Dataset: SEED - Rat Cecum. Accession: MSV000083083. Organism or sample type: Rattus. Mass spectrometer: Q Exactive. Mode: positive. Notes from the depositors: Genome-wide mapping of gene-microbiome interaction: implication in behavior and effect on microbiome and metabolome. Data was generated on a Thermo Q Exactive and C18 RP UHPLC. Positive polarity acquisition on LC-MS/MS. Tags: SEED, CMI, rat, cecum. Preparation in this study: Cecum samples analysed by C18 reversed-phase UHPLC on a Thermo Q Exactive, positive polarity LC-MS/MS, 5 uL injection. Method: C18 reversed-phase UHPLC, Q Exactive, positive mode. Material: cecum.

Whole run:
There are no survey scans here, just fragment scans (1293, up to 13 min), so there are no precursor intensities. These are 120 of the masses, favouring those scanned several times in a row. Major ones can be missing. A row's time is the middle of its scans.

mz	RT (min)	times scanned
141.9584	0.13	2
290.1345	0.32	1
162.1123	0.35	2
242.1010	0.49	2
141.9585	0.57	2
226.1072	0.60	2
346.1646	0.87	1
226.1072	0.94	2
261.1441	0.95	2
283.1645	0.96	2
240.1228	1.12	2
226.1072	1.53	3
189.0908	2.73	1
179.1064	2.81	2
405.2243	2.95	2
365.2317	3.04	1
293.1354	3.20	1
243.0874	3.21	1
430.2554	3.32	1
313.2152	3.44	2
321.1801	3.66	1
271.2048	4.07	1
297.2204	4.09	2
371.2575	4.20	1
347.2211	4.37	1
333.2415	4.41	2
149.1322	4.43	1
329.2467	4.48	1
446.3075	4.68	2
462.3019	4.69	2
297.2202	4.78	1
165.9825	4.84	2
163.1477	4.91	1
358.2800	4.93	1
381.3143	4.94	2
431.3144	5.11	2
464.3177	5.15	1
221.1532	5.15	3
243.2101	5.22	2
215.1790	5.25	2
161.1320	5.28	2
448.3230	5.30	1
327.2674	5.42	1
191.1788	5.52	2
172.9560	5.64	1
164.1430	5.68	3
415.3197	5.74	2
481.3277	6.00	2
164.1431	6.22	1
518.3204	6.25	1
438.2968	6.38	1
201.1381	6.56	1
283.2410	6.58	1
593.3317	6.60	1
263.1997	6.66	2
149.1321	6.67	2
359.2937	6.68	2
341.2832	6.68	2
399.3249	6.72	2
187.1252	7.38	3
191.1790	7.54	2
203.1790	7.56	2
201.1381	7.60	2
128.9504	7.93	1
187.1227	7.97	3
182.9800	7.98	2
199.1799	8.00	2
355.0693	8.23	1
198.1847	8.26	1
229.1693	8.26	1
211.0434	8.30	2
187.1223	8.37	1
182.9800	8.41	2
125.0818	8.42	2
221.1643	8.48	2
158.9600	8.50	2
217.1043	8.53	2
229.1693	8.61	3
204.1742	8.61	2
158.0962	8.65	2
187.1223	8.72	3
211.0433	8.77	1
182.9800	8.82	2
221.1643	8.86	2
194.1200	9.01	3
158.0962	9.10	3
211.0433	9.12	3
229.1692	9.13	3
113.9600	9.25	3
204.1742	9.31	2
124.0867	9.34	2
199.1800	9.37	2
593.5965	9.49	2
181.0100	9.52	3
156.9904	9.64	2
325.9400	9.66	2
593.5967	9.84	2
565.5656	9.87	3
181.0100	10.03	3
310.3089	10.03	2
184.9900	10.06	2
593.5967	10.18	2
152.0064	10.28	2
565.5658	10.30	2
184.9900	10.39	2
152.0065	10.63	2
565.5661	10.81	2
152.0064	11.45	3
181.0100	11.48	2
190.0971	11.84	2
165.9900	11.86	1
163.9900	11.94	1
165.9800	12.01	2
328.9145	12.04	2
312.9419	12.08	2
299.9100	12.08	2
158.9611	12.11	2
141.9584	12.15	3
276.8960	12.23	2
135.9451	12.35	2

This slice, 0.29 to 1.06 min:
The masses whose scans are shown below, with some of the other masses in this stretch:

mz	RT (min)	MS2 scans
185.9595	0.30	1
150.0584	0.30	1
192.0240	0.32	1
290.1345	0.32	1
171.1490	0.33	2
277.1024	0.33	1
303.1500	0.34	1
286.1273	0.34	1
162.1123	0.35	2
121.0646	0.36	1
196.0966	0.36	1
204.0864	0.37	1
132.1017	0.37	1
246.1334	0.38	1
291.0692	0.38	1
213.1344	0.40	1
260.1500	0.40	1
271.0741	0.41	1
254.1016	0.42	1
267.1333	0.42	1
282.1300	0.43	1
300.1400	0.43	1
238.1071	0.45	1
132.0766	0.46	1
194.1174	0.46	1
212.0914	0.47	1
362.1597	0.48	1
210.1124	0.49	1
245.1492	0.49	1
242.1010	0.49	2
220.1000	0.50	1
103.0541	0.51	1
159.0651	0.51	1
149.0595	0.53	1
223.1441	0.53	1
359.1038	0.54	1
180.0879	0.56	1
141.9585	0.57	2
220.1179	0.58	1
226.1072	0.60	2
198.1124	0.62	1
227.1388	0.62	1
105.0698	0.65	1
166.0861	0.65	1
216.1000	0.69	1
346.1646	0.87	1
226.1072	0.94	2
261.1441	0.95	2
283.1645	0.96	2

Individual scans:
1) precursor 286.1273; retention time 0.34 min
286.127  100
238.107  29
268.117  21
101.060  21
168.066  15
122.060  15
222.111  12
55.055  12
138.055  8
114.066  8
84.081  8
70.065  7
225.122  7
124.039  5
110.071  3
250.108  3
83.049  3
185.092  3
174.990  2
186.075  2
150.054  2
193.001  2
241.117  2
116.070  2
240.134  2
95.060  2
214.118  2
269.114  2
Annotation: Level 4: C13H19NO6 | [M+H]+.
Peaks:
55.055 C4H7+
70.065 C4H8N+
83.049 C5H7O+
84.081 C5H10N+
101.060 C5H9O2+
122.060 C7H8NO+
124.039 C6H6NO2+
138.055 C7H8NO2+
150.054 C8H8NO2+
168.066 C8H10NO3+
222.111 C12H16NO3+ loss of CH2O2 + H2O
238.107 C12H16NO4+ loss of CH4O2
250.108 C13H16NO4+ loss of 2 H2O
268.117 C13H18NO5+ loss of H2O
286.127 C13H20NO6+ (precursor)

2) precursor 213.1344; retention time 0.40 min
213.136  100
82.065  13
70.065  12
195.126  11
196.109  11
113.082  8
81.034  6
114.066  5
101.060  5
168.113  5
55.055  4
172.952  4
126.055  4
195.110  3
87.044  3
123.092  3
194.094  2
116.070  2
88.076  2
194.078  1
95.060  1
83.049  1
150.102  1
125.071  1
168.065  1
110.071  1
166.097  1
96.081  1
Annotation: Composition C9H17N4O2+; not identified further.
Peaks:
55.055 C4H7+
70.065 C4H8N+
81.034 C5H5O+
82.065 C5H8N+
83.049 C5H7O+
87.044 C4H7O2+
88.076 C4H10NO+
95.060 C5H7N2+
96.081 C6H10N+
101.060 C5H9O2+
110.071 C5H8N3+
113.082 C4H9N4+
114.066 C4H8N3O+ loss of C5H9NO
123.092 C7H11N2+ loss of C2H6N2O2
125.071 C6H9N2O+ loss of C3H8N2O
126.055 C6H8NO2+ loss of C3H9N3
150.102 C8H12N3+ loss of CH5NO2
166.097 C8H12N3O+ loss of CH5NO
168.113 C8H14N3O+ loss of CH3NO
196.109 C9H14N3O2+ loss of NH3
213.136 C9H17N4O2+ (precursor)

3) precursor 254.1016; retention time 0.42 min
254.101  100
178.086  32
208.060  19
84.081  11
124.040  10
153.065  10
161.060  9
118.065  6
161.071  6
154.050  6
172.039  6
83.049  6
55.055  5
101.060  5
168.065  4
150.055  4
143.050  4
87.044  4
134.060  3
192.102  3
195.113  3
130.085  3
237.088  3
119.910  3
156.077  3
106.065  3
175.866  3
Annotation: Best ion formula, uncertain: C12H16NO5+.
Peaks:
55.055 C4H7+
83.049 C5H7O+
84.081 C5H10N+
87.044 C4H7O2+
101.060 C5H9O2+
106.065 C7H8N+
118.065 C8H8N+
124.040 C6H6NO2+
130.085 C6H12NO2+
134.060 C8H8NO+
143.050 C10H7O+
150.055 C8H8NO2+
154.050 C7H8NO3+
161.060 C10H9O2+ loss of C2H7NO3
168.065 C8H10NO3+ loss of C4H6O2
172.039 C10H6NO2+
178.086 C10H12NO2+ loss of C2H4O3
192.102 C11H14NO2+ loss of CH2O3
208.060 C10H10NO4+ loss of C2H6O
254.101 C12H16NO5+ (precursor)

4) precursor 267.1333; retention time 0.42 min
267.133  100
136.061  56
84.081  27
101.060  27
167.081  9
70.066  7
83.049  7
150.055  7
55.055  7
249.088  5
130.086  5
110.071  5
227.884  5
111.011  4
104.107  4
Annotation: Composition C13H19N2O4+; not identified further. This ion alone may not settle the call.
Peaks:
55.055 C4H7+
70.066 C4H8N+
83.049 C5H7O+
84.081 C5H10N+
101.060 C5H9O2+
104.107 C5H14NO+
130.086 C6H12NO2+
150.055 C8H8NO2+
167.081 C8H11N2O2+
267.133 C13H19N2O4+ (precursor)

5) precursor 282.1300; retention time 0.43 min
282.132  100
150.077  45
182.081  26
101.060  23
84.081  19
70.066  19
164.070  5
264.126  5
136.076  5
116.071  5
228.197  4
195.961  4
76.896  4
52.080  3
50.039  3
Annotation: Best ion formula, uncertain: C12H21NNaO5+. This ion alone may not settle the call.
Peaks:
70.066 C4H8N+
84.081 C5H10N+
101.060 C5H9O2+
116.071 C5H10NO2+
136.076 C8H10NO+
164.070 C9H10NO2+
182.081 C9H12NO3+
282.132 C12H21NNaO5+ (precursor)

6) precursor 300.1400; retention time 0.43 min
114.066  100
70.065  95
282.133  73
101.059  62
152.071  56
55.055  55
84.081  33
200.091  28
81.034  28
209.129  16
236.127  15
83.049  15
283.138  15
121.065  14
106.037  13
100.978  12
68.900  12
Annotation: By mass alone: 121.065 C8H9O+, 101.059 C5H9O2+, 84.081 C5H10N+, 83.049 C5H7O+, 81.034 C5H5O+, 70.065 C4H8N+, 55.055 C4H7+. Often a marker: 84.081 (lysine or pipecolate immonium), 70.065 (proline immonium); isomers are possible.

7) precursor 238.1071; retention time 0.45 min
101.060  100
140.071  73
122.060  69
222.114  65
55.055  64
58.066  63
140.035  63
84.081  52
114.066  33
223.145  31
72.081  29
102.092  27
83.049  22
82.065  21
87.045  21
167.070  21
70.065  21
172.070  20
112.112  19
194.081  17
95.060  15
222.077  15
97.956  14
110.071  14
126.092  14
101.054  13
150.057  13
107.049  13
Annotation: C12H16NO4+; most likely C12H15NO4 as [M+H]+. No structure assigned. This scan alone may not settle the call.
Structure candidates for C12H15NO4 [M+H]+, most likely first:
14% 4-(4-carboxybutylamino)benzoic acid, O=C(O)CCCCNc1ccc(C(=O)O)cc1
86% not listed
Peaks:
55.055 C4H7+
58.066 C3H8N+
70.065 C4H8N+
72.081 C4H10N+
82.065 C5H8N+
83.049 C5H7O+
84.081 C5H10N+
87.045 C4H7O2+
101.060 C5H9O2+
102.092 C5H12NO+
107.049 C7H7O+
122.060 C7H8NO+
140.035 C6H6NO3+ loss of C6H10O
140.071 C7H10NO2+ loss of C5H6O2
167.070 C9H11O3+ loss of C3H5NO
194.081 C10H12NO3+ loss of C2H4O

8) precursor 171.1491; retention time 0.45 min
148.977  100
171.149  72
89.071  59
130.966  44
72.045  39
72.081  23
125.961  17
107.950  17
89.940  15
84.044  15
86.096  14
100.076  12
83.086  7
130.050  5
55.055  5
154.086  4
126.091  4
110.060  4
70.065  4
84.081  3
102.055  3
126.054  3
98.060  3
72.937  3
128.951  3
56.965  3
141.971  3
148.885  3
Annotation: Best ion formula, uncertain: C9H19N2O+.

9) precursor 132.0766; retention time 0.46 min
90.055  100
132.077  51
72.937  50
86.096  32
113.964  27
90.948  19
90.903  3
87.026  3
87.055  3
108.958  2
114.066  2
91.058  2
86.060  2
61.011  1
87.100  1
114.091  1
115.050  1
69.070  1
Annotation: [M+H]+ of C4H9N3O2, probably Creatine, CN(CC(=O)O)C(=N)N.

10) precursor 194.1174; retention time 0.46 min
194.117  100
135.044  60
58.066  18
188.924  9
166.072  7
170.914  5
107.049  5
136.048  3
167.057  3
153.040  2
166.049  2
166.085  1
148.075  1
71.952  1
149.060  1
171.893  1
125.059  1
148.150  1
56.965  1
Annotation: [M]+ of C11H16NO2; best candidate, uncertain: (4-carboxyphenyl)methyl-trimethylazanium, C[N+](C)(C)Cc1ccc(C(=O)O)cc1.
Structure candidates for C11H16NO2 [M]+, most likely first:
55% (4-carboxyphenyl)methyl-trimethylazanium, C[N+](C)(C)Cc1ccc(C(=O)O)cc1
6% (3-carboxyphenyl)methyl-trimethylazanium, C[N+](C)(C)Cc1cccc(C(=O)O)c1
39% not listed
Peaks:
58.066 C3H8N+
107.049 C7H7O+ loss of C4H9NO
135.044 C8H7O2+ loss of C3H9N
194.117 C11H16NO2+ (precursor)

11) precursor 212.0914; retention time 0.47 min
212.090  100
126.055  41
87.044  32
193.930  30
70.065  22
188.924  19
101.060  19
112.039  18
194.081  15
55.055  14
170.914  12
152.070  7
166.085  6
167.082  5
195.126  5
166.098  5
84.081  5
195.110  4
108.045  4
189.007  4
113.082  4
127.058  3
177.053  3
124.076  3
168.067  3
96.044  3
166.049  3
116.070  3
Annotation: C10H14NO4+; most likely C10H13NO4 as [M+H]+. No structure assigned.
Peaks:
55.055 C4H7+
70.065 C4H8N+
84.081 C5H10N+
87.044 C4H7O2+
96.044 C5H6NO+
101.060 C5H9O2+
108.045 C6H6NO+
112.039 C5H6NO2+
116.070 C5H10NO2+ loss of C5H4O2
124.076 C7H10NO+ loss of C3H4O3
126.055 C6H8NO2+ loss of C4H6O2
152.070 C8H10NO2+ loss of C2H4O2
166.085 C9H12NO2+ loss of CH2O2
177.053 C10H9O3+ loss of H2O + NH3
194.081 C10H12NO3+ loss of H2O
212.090 C10H14NO4+ (precursor)

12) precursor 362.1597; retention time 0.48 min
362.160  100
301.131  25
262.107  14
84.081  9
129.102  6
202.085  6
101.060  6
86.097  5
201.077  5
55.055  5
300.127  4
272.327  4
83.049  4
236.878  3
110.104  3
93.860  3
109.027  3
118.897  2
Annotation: Candidate ion formulas, none certain: C20H20N5O2+, score 0.13. By mass alone: 129.102 C6H13N2O+, 101.060 C5H9O2+, 86.097 C5H12N+, 84.081 C5H10N+, 83.049 C5H7O+, 55.055 C4H7+. Often a marker: 86.097 (leucine or isoleucine immonium), 84.081 (lysine or pipecolate immonium); isomers are possible.

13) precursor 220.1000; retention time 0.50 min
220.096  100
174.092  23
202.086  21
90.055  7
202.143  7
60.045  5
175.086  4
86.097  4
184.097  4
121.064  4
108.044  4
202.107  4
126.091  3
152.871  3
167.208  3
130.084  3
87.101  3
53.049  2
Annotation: By mass alone: 126.091 C7H12NO+, 90.055 C3H8NO2+, 86.097 C5H12N+, 60.045 C2H6NO+. Often a marker: 86.097 (leucine or isoleucine immonium); isomers are possible.

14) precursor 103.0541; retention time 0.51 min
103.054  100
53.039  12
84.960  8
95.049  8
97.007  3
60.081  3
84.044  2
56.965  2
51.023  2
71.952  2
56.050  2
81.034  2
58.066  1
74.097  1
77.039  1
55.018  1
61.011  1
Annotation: Composition C8H7+; not identified further. This scan alone may not settle the call.

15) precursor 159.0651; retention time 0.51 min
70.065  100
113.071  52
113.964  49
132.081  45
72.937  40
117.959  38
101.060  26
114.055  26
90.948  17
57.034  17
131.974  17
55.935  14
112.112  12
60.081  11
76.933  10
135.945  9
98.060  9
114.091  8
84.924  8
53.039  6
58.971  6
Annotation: By mass alone: 114.055 C5H8NO2+, 113.071 C5H9N2O+, 101.060 C5H9O2+, 98.060 C5H8NO+, 57.034 C3H5O+, 53.039 C4H5+.

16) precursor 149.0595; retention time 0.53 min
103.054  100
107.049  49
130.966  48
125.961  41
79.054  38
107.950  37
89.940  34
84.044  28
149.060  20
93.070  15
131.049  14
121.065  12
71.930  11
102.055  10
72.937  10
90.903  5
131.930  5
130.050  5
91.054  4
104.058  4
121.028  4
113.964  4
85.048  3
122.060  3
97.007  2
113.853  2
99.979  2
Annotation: C9H9O2+; most likely C9H8O2 as [M+H]+. No structure assigned.
Peaks:
79.054 C6H7+ loss of C3H2O2
91.054 C7H7+ loss of C2H2O2
93.070 C7H9+ loss of C2O2
103.054 C8H7+ loss of CH2O2
107.049 C7H7O+ loss of C2H2O
121.028 C7H5O2+ loss of C2H4
121.065 C8H9O+ loss of CO
131.049 C9H7O+ loss of H2O
149.060 C9H9O2+ (precursor)

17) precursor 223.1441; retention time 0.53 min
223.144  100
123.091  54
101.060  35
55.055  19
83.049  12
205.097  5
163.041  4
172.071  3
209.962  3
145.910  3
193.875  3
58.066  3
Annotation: Best ion formula, uncertain: C12H19N2O2+.
Peaks:
55.055 C4H7+
58.066 C3H8N+
83.049 C5H7O+
101.060 C5H9O2+
123.091 C7H11N2+
223.144 C12H19N2O2+ (precursor)

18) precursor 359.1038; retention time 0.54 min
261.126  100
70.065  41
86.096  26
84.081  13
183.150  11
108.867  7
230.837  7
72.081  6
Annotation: [M+H]+ of C11H23N2O7PS; best candidate, uncertain: Phosphopantetheine, CC(C)(COP(=O)(O)O)C(O)C(=O)NCCC(=O)NCCS. Class: Organic phosphoric acids and derivatives.
Structure candidates for C11H23N2O7PS [M+H]+, most likely first:
70% Phosphopantetheine, CC(C)(COP(=O)(O)O)C(O)C(=O)NCCC(=O)NCCS
7% 4'-Phosphopantetheine, CC(C)(COO[PH](=O)O)C(O)C(=O)NCCC(=O)NCCS
3% CC(C)(CO)C(OP(=O)(O)O)C(=O)NCCC(=O)NCCS
20% not listed
Peaks:
70.065 C4H8N+
72.081 C4H10N+
84.081 C5H10N+
86.096 C5H12N+
183.150 C10H19N2O+
261.126 C11H21N2O3S+ loss of H3PO4

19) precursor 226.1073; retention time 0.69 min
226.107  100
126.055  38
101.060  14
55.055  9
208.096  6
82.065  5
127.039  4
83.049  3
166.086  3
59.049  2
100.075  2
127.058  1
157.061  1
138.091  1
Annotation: C11H16NO4+; most likely C11H15NO4 as [M+H]+. No structure assigned.
Structure candidates for C11H15NO4 [M+H]+, most likely first:
17% 5-(3-hydroxy-2-methyl-4-oxo-1-pyridinyl)pentanoic acid, Cc1c(O)c(=O)ccn1CCCCC(=O)O
6% Cc1cc(O)cc(=O)n1CCCCC(=O)O (in silico)
77% not listed
Peaks:
55.055 C4H7+
59.049 C3H7O+
82.065 C5H8N+
83.049 C5H7O+
100.075 C5H10NO+
101.060 C5H9O2+
126.055 C6H8NO2+
127.039 C6H7O3+ loss of C5H9NO
166.086 C9H12NO2+ loss of C2H4O2
208.096 C11H14NO3+ loss of H2O
226.107 C11H16NO4+ (precursor)

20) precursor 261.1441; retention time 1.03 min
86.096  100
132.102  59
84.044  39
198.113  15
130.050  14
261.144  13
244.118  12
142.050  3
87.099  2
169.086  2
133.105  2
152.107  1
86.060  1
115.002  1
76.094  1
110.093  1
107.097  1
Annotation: Level 2: gamma-Glutamylleucine | C11H20N2O5 | [M+H]+ | C(C)(C)CC(NC(=O)CCC(N)C(=O)O)C(=O)O Regioisomers cannot be ruled out by MS2. Class: Organic acids and derivatives / Carboxylic acids and derivatives.
Peaks:
84.044 C4H6NO+
86.060 C4H8NO+
86.096 C5H12N+
130.050 C5H8NO3+
132.102 C6H14NO2+
142.050 C6H8NO3+
152.107 C9H14NO+
169.086 C9H13O3+ loss of C2H8N2O2
198.113 C10H16NO3+ loss of CH5NO2
244.118 C11H18NO5+ loss of NH3
261.144 C11H21N2O5+ (precursor)

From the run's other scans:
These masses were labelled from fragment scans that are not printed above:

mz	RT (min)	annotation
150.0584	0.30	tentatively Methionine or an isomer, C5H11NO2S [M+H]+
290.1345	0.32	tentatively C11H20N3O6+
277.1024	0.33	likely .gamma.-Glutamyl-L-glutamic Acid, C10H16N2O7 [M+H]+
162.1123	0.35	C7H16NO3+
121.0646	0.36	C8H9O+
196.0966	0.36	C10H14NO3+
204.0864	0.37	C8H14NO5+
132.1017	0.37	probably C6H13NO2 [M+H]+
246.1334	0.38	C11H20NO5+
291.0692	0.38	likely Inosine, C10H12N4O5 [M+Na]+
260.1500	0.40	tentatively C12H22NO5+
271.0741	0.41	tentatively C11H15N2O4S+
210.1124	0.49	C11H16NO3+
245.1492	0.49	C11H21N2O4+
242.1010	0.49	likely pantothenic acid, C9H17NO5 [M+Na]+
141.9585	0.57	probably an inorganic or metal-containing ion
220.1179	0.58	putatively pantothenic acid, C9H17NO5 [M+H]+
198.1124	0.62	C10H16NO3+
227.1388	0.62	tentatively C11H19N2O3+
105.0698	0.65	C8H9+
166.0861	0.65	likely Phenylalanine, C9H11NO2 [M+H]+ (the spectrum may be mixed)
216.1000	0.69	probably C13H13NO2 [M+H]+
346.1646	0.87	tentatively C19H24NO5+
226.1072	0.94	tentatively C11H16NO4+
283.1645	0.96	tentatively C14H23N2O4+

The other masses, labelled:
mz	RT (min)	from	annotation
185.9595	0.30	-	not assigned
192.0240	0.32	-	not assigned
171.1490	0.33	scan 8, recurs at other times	tentatively C9H19N2O+ (perhaps background, or a peak's tail)
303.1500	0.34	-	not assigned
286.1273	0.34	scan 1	probably C13H19NO6 [M+H]+
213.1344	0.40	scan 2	C9H17N4O2+
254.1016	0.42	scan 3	tentatively C12H16NO5+
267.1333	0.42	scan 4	probably C13H19N2O4+
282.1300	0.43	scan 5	tentatively C12H21NNaO5+
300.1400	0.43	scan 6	not assigned
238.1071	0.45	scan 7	probably C12H15NO4 [M+H]+
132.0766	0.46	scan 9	likely Creatine, C4H9N3O2 [M+H]+
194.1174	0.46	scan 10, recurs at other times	tentatively (4-carboxyphenyl)methyl-trimethylazanium, C11H16NO2 [M]+, usually a lab contaminant (perhaps background, or a peak's tail)
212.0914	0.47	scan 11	probably C10H13NO4 [M+H]+
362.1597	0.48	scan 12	not assigned
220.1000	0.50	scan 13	not assigned
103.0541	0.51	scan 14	probably C8H7+
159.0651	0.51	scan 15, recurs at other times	not assigned (perhaps background, or a peak's tail)
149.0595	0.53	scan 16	probably C9H8O2 [M+H]+
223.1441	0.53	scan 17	tentatively C12H19N2O2+
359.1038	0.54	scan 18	tentatively Phosphopantetheine, C11H23N2O7PS [M+H]+
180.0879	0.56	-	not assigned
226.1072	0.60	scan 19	probably C11H15NO4 [M+H]+
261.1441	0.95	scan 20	putatively gamma-Glutamylleucine or an isomer, C11H20N2O5 [M+H]+